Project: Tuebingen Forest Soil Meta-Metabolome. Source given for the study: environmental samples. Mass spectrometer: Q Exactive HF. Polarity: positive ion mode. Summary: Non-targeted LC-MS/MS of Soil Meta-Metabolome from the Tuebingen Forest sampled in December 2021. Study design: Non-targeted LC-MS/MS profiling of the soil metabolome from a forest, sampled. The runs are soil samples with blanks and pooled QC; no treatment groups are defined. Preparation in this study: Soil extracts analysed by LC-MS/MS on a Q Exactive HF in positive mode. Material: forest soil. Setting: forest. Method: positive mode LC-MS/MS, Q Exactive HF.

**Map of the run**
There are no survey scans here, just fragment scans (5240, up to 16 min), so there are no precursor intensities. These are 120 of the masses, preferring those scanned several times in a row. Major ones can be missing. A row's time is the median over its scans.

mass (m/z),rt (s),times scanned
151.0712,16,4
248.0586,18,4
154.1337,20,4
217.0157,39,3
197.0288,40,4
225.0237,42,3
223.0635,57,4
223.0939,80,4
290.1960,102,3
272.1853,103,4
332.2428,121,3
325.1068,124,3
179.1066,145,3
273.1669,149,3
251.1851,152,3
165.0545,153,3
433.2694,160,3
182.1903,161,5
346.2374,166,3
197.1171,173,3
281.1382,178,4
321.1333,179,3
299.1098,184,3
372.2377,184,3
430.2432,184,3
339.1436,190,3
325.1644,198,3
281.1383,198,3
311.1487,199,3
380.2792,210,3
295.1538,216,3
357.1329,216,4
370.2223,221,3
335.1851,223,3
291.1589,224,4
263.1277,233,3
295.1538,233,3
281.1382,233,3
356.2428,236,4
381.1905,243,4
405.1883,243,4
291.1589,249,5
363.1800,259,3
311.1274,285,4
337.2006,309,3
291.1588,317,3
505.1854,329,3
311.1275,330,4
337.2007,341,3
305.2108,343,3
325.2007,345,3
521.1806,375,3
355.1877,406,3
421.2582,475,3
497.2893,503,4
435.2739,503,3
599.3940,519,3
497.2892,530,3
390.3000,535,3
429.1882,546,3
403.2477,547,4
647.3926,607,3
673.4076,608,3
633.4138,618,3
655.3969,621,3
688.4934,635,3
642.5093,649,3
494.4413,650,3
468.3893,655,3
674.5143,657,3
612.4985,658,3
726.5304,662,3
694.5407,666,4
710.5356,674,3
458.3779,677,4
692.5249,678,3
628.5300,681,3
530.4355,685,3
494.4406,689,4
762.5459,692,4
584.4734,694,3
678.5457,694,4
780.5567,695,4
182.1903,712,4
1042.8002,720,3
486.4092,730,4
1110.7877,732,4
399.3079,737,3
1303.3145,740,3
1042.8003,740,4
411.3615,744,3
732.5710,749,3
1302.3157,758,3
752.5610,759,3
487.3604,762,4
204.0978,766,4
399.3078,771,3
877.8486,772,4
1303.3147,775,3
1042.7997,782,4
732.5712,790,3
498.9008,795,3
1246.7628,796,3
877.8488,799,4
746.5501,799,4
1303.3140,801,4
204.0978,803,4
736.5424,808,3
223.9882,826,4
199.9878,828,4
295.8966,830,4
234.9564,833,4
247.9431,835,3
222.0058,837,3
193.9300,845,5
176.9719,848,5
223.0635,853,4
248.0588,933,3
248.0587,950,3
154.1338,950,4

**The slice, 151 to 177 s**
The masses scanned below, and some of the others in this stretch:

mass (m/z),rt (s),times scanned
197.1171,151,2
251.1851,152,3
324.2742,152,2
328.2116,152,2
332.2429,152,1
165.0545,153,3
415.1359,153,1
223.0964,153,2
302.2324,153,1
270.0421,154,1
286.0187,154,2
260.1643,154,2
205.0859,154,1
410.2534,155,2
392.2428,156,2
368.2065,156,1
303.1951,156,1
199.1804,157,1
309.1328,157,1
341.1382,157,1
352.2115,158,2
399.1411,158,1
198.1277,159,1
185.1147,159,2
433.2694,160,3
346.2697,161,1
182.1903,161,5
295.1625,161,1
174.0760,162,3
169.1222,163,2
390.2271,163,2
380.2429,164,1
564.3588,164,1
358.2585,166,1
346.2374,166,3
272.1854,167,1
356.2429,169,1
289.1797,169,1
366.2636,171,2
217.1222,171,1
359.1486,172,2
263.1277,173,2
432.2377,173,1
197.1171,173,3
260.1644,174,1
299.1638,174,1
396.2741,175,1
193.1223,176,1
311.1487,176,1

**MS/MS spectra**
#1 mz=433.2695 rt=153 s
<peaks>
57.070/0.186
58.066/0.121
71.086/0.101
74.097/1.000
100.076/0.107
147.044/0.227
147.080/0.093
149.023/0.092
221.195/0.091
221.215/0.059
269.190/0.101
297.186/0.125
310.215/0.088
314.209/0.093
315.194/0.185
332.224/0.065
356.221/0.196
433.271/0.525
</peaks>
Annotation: Composition C24H37N2O5+; not identified further. Another ion of the same compound would help confirm this. Confidence 0.97.
Fragment ions: 57.070 C4H9+; 58.066 C3H8N+; 71.086 C5H11+; 74.097 C4H12N+; 100.076 C5H10NO+; 147.044 C9H7O2+; 149.023 C8H5O3+; 269.190 C19H25O+; 297.186 C20H25O2+; 433.271 C24H37N2O5+ (precursor)

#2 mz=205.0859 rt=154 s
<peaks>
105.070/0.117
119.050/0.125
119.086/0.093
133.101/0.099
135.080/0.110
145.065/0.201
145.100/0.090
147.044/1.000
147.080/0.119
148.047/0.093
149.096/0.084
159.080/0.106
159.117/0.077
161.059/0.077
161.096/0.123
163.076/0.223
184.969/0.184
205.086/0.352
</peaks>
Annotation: Composition C12H13O3+; not identified further. Confidence 1.00.
Fragment ions: 105.070 C8H9+; 119.050 C8H7O+ loss of C4H6O2; 119.086 C9H11+ loss of C3H2O3; 135.080 C9H11O+ loss of C3H2O2; 145.065 C10H9O+ loss of C2H4O2; 147.044 C9H7O2+ loss of C3H6O; 159.080 C11H11O+ loss of CH2O2; 161.059 C10H9O2+ loss of C2H4O; 161.096 C11H13O+ loss of CO2; 163.076 C10H11O2+ loss of C2H2O; 205.086 C12H13O3+ (precursor)

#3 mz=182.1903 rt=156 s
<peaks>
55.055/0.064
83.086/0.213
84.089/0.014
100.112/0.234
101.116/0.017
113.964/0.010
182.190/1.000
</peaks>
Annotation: Composition C12H24N+; not identified further. Confidence 1.00.
Fragment ions: 55.055 C4H7+; 83.086 C6H11+ loss of C6H13N; 100.112 C6H14N+ loss of C6H10; 182.190 C12H24N+ (precursor)

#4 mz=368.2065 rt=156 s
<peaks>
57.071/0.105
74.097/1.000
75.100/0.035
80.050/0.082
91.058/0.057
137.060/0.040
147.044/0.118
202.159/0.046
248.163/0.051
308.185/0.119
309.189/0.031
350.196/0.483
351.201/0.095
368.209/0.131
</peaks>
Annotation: Likely formula C19H29NO6 ([M+H]+, ion C19H30NO6+). Confidence 0.79.
Fragment ions: 57.071 C4H9+; 74.097 C4H12N+; 80.050 C5H6N+; 137.060 C8H9O2+; 147.044 C9H7O2+; 202.159 C14H20N+; 350.196 C19H28NO5+ loss of H2O; 368.209 C19H30NO6+ (precursor)

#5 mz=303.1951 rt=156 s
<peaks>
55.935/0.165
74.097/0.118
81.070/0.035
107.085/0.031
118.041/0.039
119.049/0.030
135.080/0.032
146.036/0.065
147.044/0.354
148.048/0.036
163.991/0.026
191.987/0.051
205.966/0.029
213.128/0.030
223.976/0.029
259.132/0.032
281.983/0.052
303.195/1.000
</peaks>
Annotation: Ion formula probably C19H27O3+. Confidence 0.83.
Fragment ions: 81.070 C6H9+; 107.085 C8H11+; 118.041 C8H6O+•; 119.049 C8H7O+; 135.080 C9H11O+; 146.036 C9H6O2+•; 147.044 C9H7O2+; 213.128 C15H17O+ loss of C4H10O2; 303.195 C19H27O3+ (precursor)

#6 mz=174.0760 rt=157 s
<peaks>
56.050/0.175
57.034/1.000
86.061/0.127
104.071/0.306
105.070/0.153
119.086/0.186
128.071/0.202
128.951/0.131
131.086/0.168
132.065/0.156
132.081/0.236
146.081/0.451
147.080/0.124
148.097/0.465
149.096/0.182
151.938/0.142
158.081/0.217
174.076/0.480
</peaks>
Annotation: Composition C7H12NO4+; not identified further. Confidence 0.98.
Fragment ions: 56.050 C3H6N+; 57.034 C3H5O+; 86.061 C4H8NO+ loss of C3H4O3; 104.071 C4H10NO2+ loss of C3H2O2; 128.071 C6H10NO2+ loss of CH2O2; 132.065 C5H10NO3+ loss of C2H2O; 146.081 C6H12NO3+ loss of CO; 174.076 C7H12NO4+ (precursor)

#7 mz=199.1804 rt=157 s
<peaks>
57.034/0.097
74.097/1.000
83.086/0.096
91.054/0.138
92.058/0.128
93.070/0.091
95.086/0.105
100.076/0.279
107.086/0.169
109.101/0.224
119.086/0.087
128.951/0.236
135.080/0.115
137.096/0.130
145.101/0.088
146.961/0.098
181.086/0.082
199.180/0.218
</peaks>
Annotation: Likely formula C11H22N2O ([M+H]+, ion C11H23N2O+). Confidence 0.91. Class: Organic carbonic acids and derivatives. This scan alone may not settle the call.
Fragment ions: 57.034 C3H5O+; 74.097 C4H12N+; 83.086 C6H11+; 91.054 C7H7+; 93.070 C7H9+; 95.086 C7H11+; 100.076 C5H10NO+ loss of C6H13N; 107.086 C8H11+; 109.101 C8H13+ loss of C3H10N2O; 199.180 C11H23N2O+ (precursor)
Candidates for C11H22N2O [M+H]+, with the chance of each: 3-cyclohexyl-1,1-diethylurea, CCN(CC)C(=O)NC1CCCCC1: 0.41; other: 0.59

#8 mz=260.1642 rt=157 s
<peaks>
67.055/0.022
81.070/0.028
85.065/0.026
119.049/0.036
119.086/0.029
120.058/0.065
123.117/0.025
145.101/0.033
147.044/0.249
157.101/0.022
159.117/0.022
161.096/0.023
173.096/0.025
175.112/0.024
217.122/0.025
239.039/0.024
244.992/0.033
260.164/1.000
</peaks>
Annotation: Composition C16H22NO2+; not identified further. Confidence 0.99.
Fragment ions: 67.055 C5H7+; 81.070 C6H9+; 85.065 C5H9O+; 119.049 C8H7O+; 119.086 C9H11+; 120.058 C8H8O+•; 123.117 C9H15+; 147.044 C9H7O2+; 161.096 C11H13O+ loss of C5H9NO; 173.096 C12H13O+ loss of C4H9NO; 175.112 C12H15O+ loss of C4H7NO; 217.122 C14H17O2+ loss of C2H5N; 260.164 C16H22NO2+ (precursor)

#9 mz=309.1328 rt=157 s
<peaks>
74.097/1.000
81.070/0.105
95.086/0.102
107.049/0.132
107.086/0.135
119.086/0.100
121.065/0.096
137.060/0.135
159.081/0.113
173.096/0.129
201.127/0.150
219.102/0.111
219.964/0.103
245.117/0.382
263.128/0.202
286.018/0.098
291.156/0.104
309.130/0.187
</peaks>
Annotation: Likely formula C16H20O6 ([M+H]+, ion C16H21O6+). Confidence 0.87.
Fragment ions: 81.070 C6H9+; 95.086 C7H11+; 107.049 C7H7O+; 107.086 C8H11+; 119.086 C9H11+; 121.065 C8H9O+; 137.060 C8H9O2+; 159.081 C11H11O+; 173.096 C12H13O+; 201.127 C14H17O+; 219.102 C13H15O3+ loss of C3H6O3; 245.117 C15H17O3+ loss of CH2O2 + H2O; 263.128 C15H19O4+ loss of CH2O2; 309.130 C16H21O6+ (precursor)

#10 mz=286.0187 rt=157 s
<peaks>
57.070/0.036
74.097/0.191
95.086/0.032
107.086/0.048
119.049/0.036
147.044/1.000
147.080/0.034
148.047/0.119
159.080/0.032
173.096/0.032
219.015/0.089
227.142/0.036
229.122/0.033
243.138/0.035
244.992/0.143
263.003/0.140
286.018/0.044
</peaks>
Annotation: Tentative formulas, best first: C10H8NO9+ 0.14. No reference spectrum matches.

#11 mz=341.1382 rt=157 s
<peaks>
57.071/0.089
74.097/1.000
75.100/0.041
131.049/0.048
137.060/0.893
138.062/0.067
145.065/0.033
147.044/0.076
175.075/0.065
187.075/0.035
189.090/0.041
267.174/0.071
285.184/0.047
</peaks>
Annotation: Likely formula C20H20O5 ([M+H]+, ion C20H21O5+). Much of the strong signal is not assigned to this ion.

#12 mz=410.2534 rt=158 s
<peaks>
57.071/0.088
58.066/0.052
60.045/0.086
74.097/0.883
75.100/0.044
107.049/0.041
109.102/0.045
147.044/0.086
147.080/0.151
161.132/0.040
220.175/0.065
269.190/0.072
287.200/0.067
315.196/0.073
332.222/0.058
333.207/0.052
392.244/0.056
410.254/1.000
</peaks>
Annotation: Composition C22H36NO6+; not identified further. Confidence 0.99.
Fragment ions: 57.071 C4H9+; 58.066 C3H8N+; 60.045 C2H6NO+; 74.097 C4H12N+; 107.049 C7H7O+; 109.102 C8H13+; 147.044 C9H7O2+; 161.132 C12H17+; 269.190 C19H25O+; 287.200 C19H27O2+; 315.196 C20H27O3+; 332.222 C20H30NO3+ loss of C2H6O3; 333.207 C20H29O4+ loss of C2H7NO2; 392.244 C22H34NO5+ loss of H2O; 410.254 C22H36NO6+ (precursor)

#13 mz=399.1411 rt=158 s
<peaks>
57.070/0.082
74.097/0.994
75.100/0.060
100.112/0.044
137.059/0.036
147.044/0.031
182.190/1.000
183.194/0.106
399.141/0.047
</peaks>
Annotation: Ion formula probably C20H24NaO7+. Another ion of the same compound would help confirm this. Much of the strong signal is not assigned to this ion.

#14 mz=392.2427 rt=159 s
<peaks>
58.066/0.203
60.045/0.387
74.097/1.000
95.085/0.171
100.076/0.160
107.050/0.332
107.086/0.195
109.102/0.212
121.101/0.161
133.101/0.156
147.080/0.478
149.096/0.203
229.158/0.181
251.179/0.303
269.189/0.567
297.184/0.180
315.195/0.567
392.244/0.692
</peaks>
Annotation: Composition C22H34NO5+; not identified further. Confidence 1.00.
Fragment ions: 95.085 C7H11+; 107.050 C7H7O+; 107.086 C8H11+; 109.102 C8H13+; 229.158 C16H21O+; 251.179 C19H23+; 315.195 C20H27O3+ loss of C2H7NO2; 392.244 C22H34NO5+ (precursor)

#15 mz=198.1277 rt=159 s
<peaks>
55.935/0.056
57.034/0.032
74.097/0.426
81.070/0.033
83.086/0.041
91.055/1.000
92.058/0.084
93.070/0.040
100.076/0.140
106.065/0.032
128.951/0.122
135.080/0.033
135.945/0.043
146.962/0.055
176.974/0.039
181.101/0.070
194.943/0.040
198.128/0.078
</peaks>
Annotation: Composition C14H16N+; not identified further. Confidence 1.00.
Fragment ions: 83.086 C6H11+; 91.055 C7H7+; 181.101 C14H13+ loss of NH3; 198.128 C14H16N+ (precursor)

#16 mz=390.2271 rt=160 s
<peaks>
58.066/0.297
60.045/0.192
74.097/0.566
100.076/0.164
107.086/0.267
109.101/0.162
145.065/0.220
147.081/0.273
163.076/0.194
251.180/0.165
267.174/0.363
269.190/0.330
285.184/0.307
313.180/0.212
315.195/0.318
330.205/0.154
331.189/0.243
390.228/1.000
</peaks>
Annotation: Composition C22H32NO5+; not identified further. Confidence 0.94.
Fragment ions: 58.066 C3H8N+; 60.045 C2H6NO+; 74.097 C4H12N+; 100.076 C5H10NO+; 107.086 C8H11+; 109.101 C8H13+; 145.065 C10H9O+; 163.076 C10H11O2+; 251.180 C19H23+; 267.174 C19H23O+; 269.190 C19H25O+; 313.180 C20H25O3+ loss of C2H7NO2; 315.195 C20H27O3+ loss of C2H5NO2; 390.228 C22H32NO5+ (precursor)

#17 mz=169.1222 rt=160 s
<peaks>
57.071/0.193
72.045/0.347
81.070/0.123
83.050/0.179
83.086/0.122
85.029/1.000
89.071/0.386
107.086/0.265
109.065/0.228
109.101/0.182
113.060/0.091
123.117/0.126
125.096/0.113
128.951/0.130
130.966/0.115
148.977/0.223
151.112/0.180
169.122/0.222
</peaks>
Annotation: Likely formula C10H16O2 ([M+H]+, ion C10H17O2+). Confidence 0.89.
Fragment ions: 57.071 C4H9+; 81.070 C6H9+ loss of C4H8O2; 83.050 C5H7O+ loss of C5H10O; 83.086 C6H11+ loss of C4H6O2; 85.029 C4H5O2+ loss of C6H12; 107.086 C8H11+ loss of C2H6O2; 109.065 C7H9O+ loss of C3H8O; 109.101 C8H13+ loss of C2H4O2; 113.060 C6H9O2+ loss of C4H8; 123.117 C9H15+ loss of CH2O2; 125.096 C8H13O+ loss of C2H4O; 151.112 C10H15O+ loss of H2O; 169.122 C10H17O2+ (precursor)

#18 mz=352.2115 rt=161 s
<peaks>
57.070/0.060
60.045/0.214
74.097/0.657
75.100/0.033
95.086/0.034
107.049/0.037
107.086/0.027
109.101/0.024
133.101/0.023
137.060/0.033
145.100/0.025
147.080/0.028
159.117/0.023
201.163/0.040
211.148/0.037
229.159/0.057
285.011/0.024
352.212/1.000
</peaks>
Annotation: Ion formula probably C19H30NO5+. Confidence 0.64.
Fragment ions: 57.070 C4H9+; 60.045 C2H6NO+; 74.097 C4H12N+; 95.086 C7H11+; 107.049 C7H7O+; 107.086 C8H11+; 137.060 C8H9O2+; 201.163 C15H21+; 211.148 C16H19+; 229.159 C16H21O+; 352.212 C19H30NO5+ (precursor)

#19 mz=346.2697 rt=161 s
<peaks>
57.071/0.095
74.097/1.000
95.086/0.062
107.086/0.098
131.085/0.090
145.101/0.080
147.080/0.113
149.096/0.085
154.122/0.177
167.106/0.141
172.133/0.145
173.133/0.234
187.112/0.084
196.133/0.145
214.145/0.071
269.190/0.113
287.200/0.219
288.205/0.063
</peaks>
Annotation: Fragments with one fitting formula: 172.133 C9H18NO2+, 154.122 C9H16NO+, 107.086 C8H11+, 74.097 C4H12N+. Tentative formulas, best first: C17H36N3O4+ 0.43. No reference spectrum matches.

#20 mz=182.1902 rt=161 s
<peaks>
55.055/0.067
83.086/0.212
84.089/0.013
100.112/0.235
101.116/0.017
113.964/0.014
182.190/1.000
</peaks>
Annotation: Composition C12H24N+; not identified further. Confidence 1.00. Class: Organonitrogen compounds.
Fragment ions: 55.055 C4H7+; 83.086 C6H11+ loss of C6H13N; 100.112 C6H14N+ loss of C6H10; 182.190 C12H24N+ (precursor)

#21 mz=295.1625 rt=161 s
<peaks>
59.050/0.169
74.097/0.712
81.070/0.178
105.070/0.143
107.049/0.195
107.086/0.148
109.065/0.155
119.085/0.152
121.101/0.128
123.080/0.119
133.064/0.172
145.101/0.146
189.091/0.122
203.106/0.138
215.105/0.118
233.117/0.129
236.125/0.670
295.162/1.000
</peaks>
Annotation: Ion formula probably C13H24N2NaO4+. Another ion of the same compound would help confirm this. Confidence 0.88.
Fragment ions: 59.050 C3H7O+; 74.097 C4H12N+; 81.070 C6H9+; 105.070 C8H9+; 107.049 C7H7O+; 107.086 C8H11+; 109.065 C7H9O+; 119.085 C9H11+; 123.080 C8H11O+; 133.064 C9H9O+; 189.091 C12H13O2+; 236.125 C11H19NNaO3+ loss of C2H5NO; 295.162 C13H24N2NaO4+ (precursor)

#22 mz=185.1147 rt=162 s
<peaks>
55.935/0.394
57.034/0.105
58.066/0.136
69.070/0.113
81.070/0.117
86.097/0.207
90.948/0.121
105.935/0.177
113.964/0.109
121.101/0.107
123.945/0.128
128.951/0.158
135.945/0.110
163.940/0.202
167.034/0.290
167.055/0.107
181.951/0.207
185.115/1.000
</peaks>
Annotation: Reads as inorganic or metal-containing ion. This scan alone may not settle the call. Confidence 0.78.

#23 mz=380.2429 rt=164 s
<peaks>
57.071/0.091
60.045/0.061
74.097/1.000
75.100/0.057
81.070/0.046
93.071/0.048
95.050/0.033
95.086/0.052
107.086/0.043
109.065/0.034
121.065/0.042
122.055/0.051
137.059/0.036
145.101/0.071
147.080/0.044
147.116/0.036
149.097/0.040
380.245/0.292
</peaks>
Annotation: Ion formula probably C21H34NO5+. Confidence 0.87.
Fragment ions: 57.071 C4H9+; 81.070 C6H9+; 93.071 C7H9+; 95.086 C7H11+; 107.086 C8H11+; 121.065 C8H9O+; 380.245 C21H34NO5+ (precursor)

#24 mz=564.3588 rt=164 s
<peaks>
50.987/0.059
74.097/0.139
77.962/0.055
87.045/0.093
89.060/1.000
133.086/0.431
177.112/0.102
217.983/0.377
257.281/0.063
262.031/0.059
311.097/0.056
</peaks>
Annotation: [M+NH4]+ of C24H50O13; best candidate, uncertain: dodecaethylene glycol, OCCOCCOCCOCCOCCOCCOCCOCCOCCOCCOCCOCCO. Confidence 0.55.
Fragment ions: 87.045 C4H7O2+; 89.060 C4H9O2+; 177.112 C8H17O4+
Candidates for C24H50O13 [M+NH4]+, with the chance of each: dodecaethylene glycol, OCCOCCOCCOCCOCCOCCOCCOCCOCCOCCOCCOCCO: 0.55; other: 0.45

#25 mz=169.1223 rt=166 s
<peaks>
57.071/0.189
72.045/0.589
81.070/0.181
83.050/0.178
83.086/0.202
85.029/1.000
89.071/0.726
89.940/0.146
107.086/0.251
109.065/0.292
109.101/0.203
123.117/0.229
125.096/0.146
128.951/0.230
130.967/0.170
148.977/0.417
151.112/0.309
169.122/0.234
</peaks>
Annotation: Composition C10H17O2+; not identified further. Confidence 1.00.
Fragment ions: 57.071 C4H9+; 81.070 C6H9+ loss of C4H8O2; 83.050 C5H7O+ loss of C5H10O; 83.086 C6H11+ loss of C4H6O2; 85.029 C4H5O2+ loss of C6H12; 107.086 C8H11+ loss of C2H6O2; 109.065 C7H9O+ loss of C3H8O; 109.101 C8H13+ loss of C2H4O2; 123.117 C9H15+ loss of CH2O2; 125.096 C8H13O+ loss of C2H4O; 151.112 C10H15O+ loss of H2O; 169.122 C10H17O2+ (precursor)
Candidates for C10H16O2 [M+H]+, with the chance of each: Massoia lactone, CCCCCC1CC=CC(=O)O1: 0.24; other: 0.76

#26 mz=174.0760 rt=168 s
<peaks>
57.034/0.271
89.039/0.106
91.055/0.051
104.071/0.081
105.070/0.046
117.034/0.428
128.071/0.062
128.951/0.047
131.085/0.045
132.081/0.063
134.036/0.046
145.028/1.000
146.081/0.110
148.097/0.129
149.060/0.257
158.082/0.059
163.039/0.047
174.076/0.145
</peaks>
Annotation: Ion formula probably C7H12NO4+. Much of the strong signal is not assigned to this ion.

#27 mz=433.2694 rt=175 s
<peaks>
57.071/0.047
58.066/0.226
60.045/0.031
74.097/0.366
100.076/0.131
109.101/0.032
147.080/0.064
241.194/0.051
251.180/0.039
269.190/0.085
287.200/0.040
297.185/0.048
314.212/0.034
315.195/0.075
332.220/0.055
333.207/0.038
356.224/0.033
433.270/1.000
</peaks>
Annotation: Ion formula probably C24H37N2O5+. Another ion of the same compound would help confirm this. Confidence 0.61.
Fragment ions: 57.071 C4H9+; 58.066 C3H8N+; 60.045 C2H6NO+; 74.097 C4H12N+; 100.076 C5H10NO+; 109.101 C8H13+; 251.180 C19H23+; 269.190 C19H25O+; 287.200 C19H27O2+; 297.185 C20H25O2+; 314.212 C20H28NO2+; 315.195 C20H27O3+; 333.207 C20H29O4+; 433.270 C24H37N2O5+ (precursor)

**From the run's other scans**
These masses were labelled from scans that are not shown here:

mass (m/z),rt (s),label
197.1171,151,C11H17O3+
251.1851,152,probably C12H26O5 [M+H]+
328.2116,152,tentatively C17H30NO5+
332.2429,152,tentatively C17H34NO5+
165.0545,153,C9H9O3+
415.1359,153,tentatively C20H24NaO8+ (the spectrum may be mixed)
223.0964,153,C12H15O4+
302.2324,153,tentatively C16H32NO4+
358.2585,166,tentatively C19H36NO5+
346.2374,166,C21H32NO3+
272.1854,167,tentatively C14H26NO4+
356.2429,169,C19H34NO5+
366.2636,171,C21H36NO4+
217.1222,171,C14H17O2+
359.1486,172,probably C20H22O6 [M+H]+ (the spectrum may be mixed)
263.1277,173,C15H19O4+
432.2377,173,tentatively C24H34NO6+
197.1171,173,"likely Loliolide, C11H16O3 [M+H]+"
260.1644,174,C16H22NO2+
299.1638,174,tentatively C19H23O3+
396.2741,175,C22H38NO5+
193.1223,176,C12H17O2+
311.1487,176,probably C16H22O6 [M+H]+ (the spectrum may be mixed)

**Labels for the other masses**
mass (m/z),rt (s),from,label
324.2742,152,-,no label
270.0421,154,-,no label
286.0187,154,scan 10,no label
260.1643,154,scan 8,C16H22NO2+
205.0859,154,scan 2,C12H13O3+
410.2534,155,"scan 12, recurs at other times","C22H36NO6+ (perhaps background, or a peak's tail)"
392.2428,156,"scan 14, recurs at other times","C22H34NO5+ (perhaps background, or a peak's tail)"
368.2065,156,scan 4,probably C19H29NO6 [M+H]+
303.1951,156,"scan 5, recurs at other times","tentatively C19H27O3+ (perhaps background, or a peak's tail)"
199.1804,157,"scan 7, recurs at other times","probably C11H22N2O [M+H]+ (perhaps background, or a peak's tail)"
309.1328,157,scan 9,probably C16H20O6 [M+H]+
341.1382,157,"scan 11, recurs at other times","probably C20H20O5 [M+H]+ (the spectrum may be mixed) (perhaps background, or a peak's tail)"
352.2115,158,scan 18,tentatively C19H30NO5+
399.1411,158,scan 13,tentatively C20H24NaO7+ (the spectrum may be mixed)
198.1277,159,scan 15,C14H16N+
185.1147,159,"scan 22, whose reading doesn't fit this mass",no label
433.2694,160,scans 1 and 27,probably C24H37N2O5+
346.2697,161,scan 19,no label
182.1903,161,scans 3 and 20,C12H24N+
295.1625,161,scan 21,tentatively C13H24N2NaO4+
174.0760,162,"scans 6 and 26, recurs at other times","C7H12NO4+ (perhaps background, or a peak's tail)"
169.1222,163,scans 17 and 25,probably C10H16O2 [M+H]+
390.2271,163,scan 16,C22H32NO5+
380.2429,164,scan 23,tentatively C21H34NO5+
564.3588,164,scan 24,"tentatively dodecaethylene glycol, C24H50O13 [M+NH4]+, usually a lab contaminant"
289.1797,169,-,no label